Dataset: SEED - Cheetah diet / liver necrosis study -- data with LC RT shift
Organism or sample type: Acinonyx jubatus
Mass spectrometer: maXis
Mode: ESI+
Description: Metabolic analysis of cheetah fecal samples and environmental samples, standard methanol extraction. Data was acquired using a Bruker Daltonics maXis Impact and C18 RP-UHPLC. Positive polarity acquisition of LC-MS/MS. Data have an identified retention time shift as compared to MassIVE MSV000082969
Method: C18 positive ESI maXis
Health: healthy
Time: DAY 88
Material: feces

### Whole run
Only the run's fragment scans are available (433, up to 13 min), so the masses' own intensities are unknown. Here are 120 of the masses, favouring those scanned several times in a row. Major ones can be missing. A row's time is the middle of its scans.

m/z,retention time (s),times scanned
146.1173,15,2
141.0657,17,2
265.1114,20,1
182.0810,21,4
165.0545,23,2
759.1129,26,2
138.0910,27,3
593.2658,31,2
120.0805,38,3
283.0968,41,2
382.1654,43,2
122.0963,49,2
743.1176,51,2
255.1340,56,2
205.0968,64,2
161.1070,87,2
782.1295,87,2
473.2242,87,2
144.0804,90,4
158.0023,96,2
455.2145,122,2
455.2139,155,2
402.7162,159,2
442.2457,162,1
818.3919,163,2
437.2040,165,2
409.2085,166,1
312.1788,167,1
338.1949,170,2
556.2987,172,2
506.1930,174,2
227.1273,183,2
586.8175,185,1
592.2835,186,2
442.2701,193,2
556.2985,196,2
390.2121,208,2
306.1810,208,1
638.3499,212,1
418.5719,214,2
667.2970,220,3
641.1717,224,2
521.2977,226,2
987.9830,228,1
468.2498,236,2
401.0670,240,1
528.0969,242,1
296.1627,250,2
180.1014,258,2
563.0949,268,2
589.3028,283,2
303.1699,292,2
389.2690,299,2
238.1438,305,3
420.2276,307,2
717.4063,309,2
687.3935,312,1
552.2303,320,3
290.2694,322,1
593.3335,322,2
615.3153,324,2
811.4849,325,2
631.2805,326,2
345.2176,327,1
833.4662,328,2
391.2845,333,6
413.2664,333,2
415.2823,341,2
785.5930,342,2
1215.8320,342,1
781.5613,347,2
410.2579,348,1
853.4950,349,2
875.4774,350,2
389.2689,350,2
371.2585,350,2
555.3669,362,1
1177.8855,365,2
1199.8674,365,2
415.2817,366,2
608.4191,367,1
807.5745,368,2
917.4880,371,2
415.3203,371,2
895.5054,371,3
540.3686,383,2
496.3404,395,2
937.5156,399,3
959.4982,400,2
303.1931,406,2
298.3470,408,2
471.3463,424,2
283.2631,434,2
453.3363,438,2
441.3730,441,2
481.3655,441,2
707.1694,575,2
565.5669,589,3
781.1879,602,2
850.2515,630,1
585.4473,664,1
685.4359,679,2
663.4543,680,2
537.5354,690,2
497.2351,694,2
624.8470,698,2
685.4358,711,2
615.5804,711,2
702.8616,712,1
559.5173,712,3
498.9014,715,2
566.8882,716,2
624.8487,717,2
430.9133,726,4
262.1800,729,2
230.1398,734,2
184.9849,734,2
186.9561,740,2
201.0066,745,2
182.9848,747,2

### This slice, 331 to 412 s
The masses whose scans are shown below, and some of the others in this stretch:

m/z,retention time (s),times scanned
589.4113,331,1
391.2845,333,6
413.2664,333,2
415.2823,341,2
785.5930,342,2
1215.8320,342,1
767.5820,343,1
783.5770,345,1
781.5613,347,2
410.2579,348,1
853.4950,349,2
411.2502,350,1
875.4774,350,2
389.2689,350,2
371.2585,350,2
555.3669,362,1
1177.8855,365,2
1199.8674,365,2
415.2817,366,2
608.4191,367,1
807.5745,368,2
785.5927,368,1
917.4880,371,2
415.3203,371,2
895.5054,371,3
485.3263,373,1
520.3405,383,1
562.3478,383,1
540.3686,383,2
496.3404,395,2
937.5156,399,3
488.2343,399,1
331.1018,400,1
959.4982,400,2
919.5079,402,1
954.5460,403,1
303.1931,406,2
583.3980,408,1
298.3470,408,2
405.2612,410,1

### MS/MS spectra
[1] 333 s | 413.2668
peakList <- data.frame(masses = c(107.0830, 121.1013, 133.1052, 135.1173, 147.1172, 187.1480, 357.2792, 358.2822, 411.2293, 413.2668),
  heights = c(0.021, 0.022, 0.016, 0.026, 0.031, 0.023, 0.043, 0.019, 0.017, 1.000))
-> Ion formula C24H38NaO4+; adduct and structure open.
Fragment ions: 121.1013: C9H13+; 135.1173: C10H15+; 147.1172: C11H15+; 187.1480: C14H19+; 413.2668: C24H38NaO4+ (precursor)
Ranked candidates for C24H38O4 [M+Na]+: Apocholic acid, CC(CCC(=O)O)C1CCC2=C3CCC4CC(O)CCC4(C)C3CC(O)C21C: 0.27; 3beta,6beta-Dihydroxychol-4-en-24-oic Acid, CC(CCC(=O)O)C1CCC2C3CC(O)C4=CC(O)CCC4(C)C3CCC12C: 0.04; 3beta,7alpha-Dihydroxychol-4-en-24-oic Acid, CC(CCC(=O)O)C1CCC2C3C(O)CC4=CC(O)CCC4(C)C3CCC12C: 0.04; other: 0.65

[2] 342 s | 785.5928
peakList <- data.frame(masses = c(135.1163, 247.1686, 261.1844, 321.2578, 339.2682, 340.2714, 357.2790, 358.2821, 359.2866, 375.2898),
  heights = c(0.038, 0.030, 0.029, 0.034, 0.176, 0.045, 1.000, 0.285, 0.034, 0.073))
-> Ion formula C48H81O8+; adduct and structure open.
Fragment ions: 339.2682: C24H35O+; 357.2790: C24H37O2+; 375.2898: C24H39O3+

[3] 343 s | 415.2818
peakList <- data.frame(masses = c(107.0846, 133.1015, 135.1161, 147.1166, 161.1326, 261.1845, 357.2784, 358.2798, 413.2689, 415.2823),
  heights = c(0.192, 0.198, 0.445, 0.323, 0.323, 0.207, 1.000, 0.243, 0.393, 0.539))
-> Putatively Deoxycholic acid (C24H40O4, [M+Na]+): CC(CCC(=O)O)C1CCC2C3CCC4CC(O)CCC4(C)C3CC(O)C12C The isomer ChenoDeoxyCholic acid (CC(CCC(=O)O)C1CCC2C3C(O)CC4CC(O)CCC4(C)C3CCC12C) fits about as well.
Fragment ions: 107.0846: C8H11+; 133.1015: C10H13+; 135.1161: C10H15+; 147.1166: C11H15+; 161.1326: C12H17+; 261.1845: C17H25O2+ loss of C7H15NaO2; 357.2784: C24H37O2+; 415.2823: C24H40NaO4+ (precursor)

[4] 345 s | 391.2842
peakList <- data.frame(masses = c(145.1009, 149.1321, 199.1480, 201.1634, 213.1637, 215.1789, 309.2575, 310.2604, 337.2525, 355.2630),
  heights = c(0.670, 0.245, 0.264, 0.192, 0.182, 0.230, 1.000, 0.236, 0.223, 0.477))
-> Level 2: 12-Ketolithocholic acid | C24H38O4 | [M+H]+ | C1C(O)CCC2(C)C1CCC1C2CC(=O)C2(C)C(C(C)CCC(=O)O)CCC12.
Fragment ions: 145.1009: C11H13+; 149.1321: C11H17+; 199.1480: C15H19+ loss of C9H20O4; 201.1634: C15H21+ loss of C9H18O4; 213.1637: C16H21+ loss of C8H18O4; 215.1789: C16H23+ loss of C8H16O4; 309.2575: C23H33+; 337.2525: C24H33O+ loss of 3 H2O; 355.2630: C24H35O2+ loss of 2 H2O

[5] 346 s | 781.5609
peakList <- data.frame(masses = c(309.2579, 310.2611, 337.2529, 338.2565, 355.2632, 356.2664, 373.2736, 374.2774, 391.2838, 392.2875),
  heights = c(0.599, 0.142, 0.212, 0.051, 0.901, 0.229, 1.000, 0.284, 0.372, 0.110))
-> Ion formula C48H77O8+; adduct and structure open. Class: Steroids and steroid derivatives.
Fragment ions: 309.2579: C23H33+; 337.2529: C24H33O+; 355.2632: C24H35O2+; 373.2736: C24H37O3+; 391.2838: C24H39O4+

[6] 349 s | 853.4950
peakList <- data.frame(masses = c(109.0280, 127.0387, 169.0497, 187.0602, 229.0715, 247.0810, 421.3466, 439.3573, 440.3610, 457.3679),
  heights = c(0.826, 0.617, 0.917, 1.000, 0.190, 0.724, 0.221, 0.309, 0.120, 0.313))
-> C45H73O15+; most likely C45H72O15 as [M+H]+. No structure assigned.
Fragment ions: 109.0280: C6H5O2+; 127.0387: C6H7O3+; 169.0497: C8H9O4+; 187.0602: C8H11O5+; 247.0810: C10H15O7+; 421.3466: C30H45O+; 439.3573: C30H47O2+; 457.3679: C30H49O3+

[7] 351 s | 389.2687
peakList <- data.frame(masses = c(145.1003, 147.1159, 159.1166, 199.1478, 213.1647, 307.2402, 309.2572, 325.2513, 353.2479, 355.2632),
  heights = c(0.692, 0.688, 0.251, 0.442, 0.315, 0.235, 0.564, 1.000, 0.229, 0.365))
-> Ion formula C24H37O4+; adduct and structure open.
Fragment ions: 145.1003: C11H13+; 147.1159: C11H15+; 159.1166: C12H15+; 199.1478: C15H19+ loss of C9H18O4; 307.2402: C23H31+; 309.2572: C23H33+ loss of CH4O4; 325.2513: C23H33O+ loss of CH2O2 + H2O; 353.2479: C24H33O2+ loss of 2 H2O

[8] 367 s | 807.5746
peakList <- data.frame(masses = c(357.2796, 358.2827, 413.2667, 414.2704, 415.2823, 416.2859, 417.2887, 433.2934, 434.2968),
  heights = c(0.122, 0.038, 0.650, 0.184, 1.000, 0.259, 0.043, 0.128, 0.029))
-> Ion formula C48H80NaO8+; adduct and structure open. Class: Steroids and steroid derivatives.
Fragment ions: 357.2796: C24H37O2+

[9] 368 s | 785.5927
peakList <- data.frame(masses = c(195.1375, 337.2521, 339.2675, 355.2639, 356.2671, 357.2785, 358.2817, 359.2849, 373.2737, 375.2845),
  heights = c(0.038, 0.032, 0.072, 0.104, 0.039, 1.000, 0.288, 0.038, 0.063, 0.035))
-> Ion formula C48H81O8+; adduct and structure open.
Fragment ions: 339.2675: C24H35O+; 355.2639: C24H35O2+; 357.2785: C24H37O2+; 373.2737: C24H37O3+

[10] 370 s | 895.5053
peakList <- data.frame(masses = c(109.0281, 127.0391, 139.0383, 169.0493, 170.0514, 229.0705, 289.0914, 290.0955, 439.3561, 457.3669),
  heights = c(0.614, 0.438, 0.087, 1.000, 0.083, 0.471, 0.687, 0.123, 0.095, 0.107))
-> Ion formula C47H75O16+; adduct and structure open.
Fragment ions: 109.0281: C6H5O2+; 127.0391: C6H7O3+; 139.0383: C7H7O3+; 169.0493: C8H9O4+; 229.0705: C10H13O6+; 289.0914: C12H17O8+; 439.3561: C30H47O2+; 457.3669: C30H49O3+

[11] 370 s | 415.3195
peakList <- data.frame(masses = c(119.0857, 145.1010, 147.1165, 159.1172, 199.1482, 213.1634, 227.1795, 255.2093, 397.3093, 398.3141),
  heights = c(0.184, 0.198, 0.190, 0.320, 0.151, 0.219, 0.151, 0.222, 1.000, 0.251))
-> Putatively trihydroxycholestanoic acid (C27H46O5, [M+H-2H2O]+): CC(CCCC(C)C1CCC2C3C(O)CC4CC(O)CCC4(C)C3CC(O)C12C)C(=O)O.
Fragment ions: 119.0857: C9H11+; 145.1010: C11H13+; 147.1165: C11H15+; 159.1172: C12H15+; 199.1482: C15H19+; 213.1634: C16H21+; 227.1795: C17H23+ loss of C10H20O3; 255.2093: C19H27+ loss of C8H16O3; 397.3093: C27H41O2+ loss of H2O

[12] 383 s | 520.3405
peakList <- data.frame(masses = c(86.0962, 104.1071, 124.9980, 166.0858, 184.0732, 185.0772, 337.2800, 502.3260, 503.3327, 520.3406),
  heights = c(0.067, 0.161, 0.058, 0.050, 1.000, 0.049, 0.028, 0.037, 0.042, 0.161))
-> Lipid: LPC 18:2 (C26H50NO7P, [M+H]+).
Fragment ions: 86.0962: C5H12N+; 104.1071: C5H14NO+; 166.0858: C9H12NO2+; 184.0732: C5H15NO4P+; 520.3406: C26H51NO7P+ (precursor)

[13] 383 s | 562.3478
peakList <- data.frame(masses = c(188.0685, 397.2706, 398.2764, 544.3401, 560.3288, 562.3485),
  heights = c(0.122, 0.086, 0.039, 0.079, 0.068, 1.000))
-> Phe-DCA, CC(CCC(=O)NC(Cc1ccccc1)C(=O)O)C1CCC2C3CCC4CC(O)CCC4(C)C3CC(O)C12C or a close isomer (C33H49NO5, [M+Na]+).
Fragment ions: 188.0685: C9H11NNaO2+; 397.2706: C24H38NaO3+ loss of C9H11NO2; 544.3401: C33H47NNaO4+ loss of H2O; 562.3485: C33H49NNaO5+ (precursor)
Ranked candidates for C33H49NO5 [M+Na]+: Phe-DCA, CC(CCC(=O)NC(Cc1ccccc1)C(=O)O)C1CCC2C3CCC4CC(O)CCC4(C)C3CC(O)C12C: 0.18; Phenylalanine conjugated chenodeoxycholic acid, CC(CCC(=O)NC(Cc1ccccc1)C(=O)O)C1CCC2C3C(O)CC4CC(O)CCC4(C)C3CCC12C: 0.04; CC(CCC(=O)NC(Cc1ccccc1)C(=O)O)C1CCC2C3C(O)CC4CCCCC4(C)C3CC(O)C12C (in silico): 0.04; other: 0.74

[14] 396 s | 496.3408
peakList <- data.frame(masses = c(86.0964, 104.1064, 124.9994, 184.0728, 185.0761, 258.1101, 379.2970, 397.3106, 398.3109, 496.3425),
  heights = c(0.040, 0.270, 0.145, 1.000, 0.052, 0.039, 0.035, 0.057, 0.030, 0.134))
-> Level 3: LPC 16:0 | C24H50NO7P | [M+H]+.
Fragment ions: 86.0964: C5H12N+; 104.1064: C5H14NO+; 124.9994: C2H6O4P+; 184.0728: C5H15NO4P+; 496.3425: C24H51NO7P+ (precursor)

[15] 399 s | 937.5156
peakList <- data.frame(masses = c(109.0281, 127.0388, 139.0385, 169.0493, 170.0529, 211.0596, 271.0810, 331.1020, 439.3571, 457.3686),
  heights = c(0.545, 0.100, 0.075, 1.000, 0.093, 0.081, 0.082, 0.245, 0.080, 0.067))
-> Ion formula C49H77O17+; adduct and structure open.
Fragment ions: 109.0281: C6H5O2+; 127.0388: C6H7O3+; 139.0385: C7H7O3+; 169.0493: C8H9O4+; 211.0596: C10H11O5+; 271.0810: C12H15O7+; 331.1020: C14H19O9+; 439.3571: C30H47O2+; 457.3686: C30H49O3+

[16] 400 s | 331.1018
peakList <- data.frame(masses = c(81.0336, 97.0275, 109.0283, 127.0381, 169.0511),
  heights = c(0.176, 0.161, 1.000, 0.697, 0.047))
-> Ion formula C14H19O9+; adduct and structure open. Class: Carboxylic acids and derivatives.
Fragment ions: 81.0336: C5H5O+; 97.0275: C5H5O2+; 109.0283: C6H5O2+; 127.0381: C6H7O3+
Ranked candidates for C14H20O10 [M+H-H2O]+: CC(=O)OCC1OC(O)C(OC(C)=O)C(OC(C)=O)C1OC(C)=O: 0.18; other: 0.82

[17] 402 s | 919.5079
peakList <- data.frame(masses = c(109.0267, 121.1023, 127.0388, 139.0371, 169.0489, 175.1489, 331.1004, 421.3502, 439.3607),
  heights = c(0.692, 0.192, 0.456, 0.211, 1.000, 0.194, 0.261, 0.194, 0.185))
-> Ion formula C49H75O16+; adduct and structure open.
Fragment ions: 127.0388: C6H7O3+; 169.0489: C8H9O4+; 331.1004: C14H19O9+; 421.3502: C23H49O6+

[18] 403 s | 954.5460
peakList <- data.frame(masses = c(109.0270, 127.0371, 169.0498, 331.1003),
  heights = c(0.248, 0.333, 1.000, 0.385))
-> C49H80NO17+; most likely C49H76O17 as [M+NH4]+. No structure assigned.
Fragment ions: 169.0498: C8H9O4+; 331.1003: C14H19O9+

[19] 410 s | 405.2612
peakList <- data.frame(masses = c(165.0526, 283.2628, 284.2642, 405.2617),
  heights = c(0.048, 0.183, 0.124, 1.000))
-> Ion formula C22H38NaO5+; adduct and structure open.
Fragment ions: 165.0526: C7H10NaO3+; 283.2628: C18H35O2+ loss of C4H3NaO3; 405.2617: C22H38NaO5+ (precursor)
Ranked candidates for C22H38O5 [M+Na]+: misoprostol, CCCCC(C)(O)CC=CC1C(O)CC(=O)C1CCCCCCC(=O)OC: 0.15; other: 0.85

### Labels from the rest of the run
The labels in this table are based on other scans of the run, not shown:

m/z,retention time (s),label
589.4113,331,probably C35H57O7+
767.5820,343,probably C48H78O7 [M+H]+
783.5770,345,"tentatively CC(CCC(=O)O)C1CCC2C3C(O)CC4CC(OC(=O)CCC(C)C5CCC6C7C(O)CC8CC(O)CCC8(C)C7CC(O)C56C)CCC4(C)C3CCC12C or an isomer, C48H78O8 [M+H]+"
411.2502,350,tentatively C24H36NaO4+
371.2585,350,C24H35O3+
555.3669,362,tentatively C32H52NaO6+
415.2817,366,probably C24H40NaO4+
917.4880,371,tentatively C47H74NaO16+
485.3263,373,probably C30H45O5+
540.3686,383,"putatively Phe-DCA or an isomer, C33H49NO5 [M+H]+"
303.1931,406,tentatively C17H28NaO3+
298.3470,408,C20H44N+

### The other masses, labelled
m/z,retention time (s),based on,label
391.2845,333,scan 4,"putatively 12-Ketolithocholic acid, C24H38O4 [M+H]+"
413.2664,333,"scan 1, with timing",probably [M+Na]+ of the molecule that gives 391.2845 (putatively 12-Ketolithocholic acid)
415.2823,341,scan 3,"putatively Deoxycholic acid or an isomer, C24H40O4 [M+Na]+"
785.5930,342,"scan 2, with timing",probably [2M+H]+ of the molecule that gives 415.2823 (putatively Deoxycholic acid or an isomer)
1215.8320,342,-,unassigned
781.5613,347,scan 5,C48H77O8+
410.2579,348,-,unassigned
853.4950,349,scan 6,probably C45H72O15 [M+H]+
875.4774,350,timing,probably [M+Na]+ of the molecule that gives 853.4950 (C45H72O15)
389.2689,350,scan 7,C24H37O4+
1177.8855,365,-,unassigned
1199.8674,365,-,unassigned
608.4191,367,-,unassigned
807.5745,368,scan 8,C48H80NaO8+
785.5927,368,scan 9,C48H81O8+
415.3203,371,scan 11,"putatively trihydroxycholestanoic acid, C27H46O5 [M+H-2H2O]+"
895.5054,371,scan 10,C47H75O16+
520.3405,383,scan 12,"LPC 18:2, C26H50NO7P [M+H]+"
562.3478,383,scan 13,"Phe-DCA or an isomer, C33H49NO5 [M+Na]+"
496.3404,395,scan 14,"LPC 16:0, C24H50NO7P [M+H]+"
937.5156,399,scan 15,C49H77O17+
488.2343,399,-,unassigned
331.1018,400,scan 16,C14H19O9+
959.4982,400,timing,probably [M+Na]+ of the molecule that gives 954.5460 (C49H76O17)
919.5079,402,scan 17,C49H75O16+
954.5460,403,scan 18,probably C49H76O17 [M+NH4]+
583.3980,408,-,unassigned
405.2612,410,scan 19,C22H38NaO5+

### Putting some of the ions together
- At 333 s, 2 masses probably come from one molecule, putatively 12-Ketolithocholic acid (C24H38O4): 391.2845 [M+H]+ and 413.2664 [M+Na]+.
- At 341 s, 2 masses probably come from one molecule, putatively Deoxycholic acid or an isomer (C24H40O4): 415.2823 [M+Na]+ and 785.5930 [2M+H]+.
- At 349 s, 2 masses probably come from one molecule, C45H72O15: 853.4950 [M+H]+ and 875.4774 [M+Na]+.
- At 403 s, 2 masses probably come from one molecule, C49H76O17: 954.5460 [M+NH4]+ and 959.4982 [M+Na]+.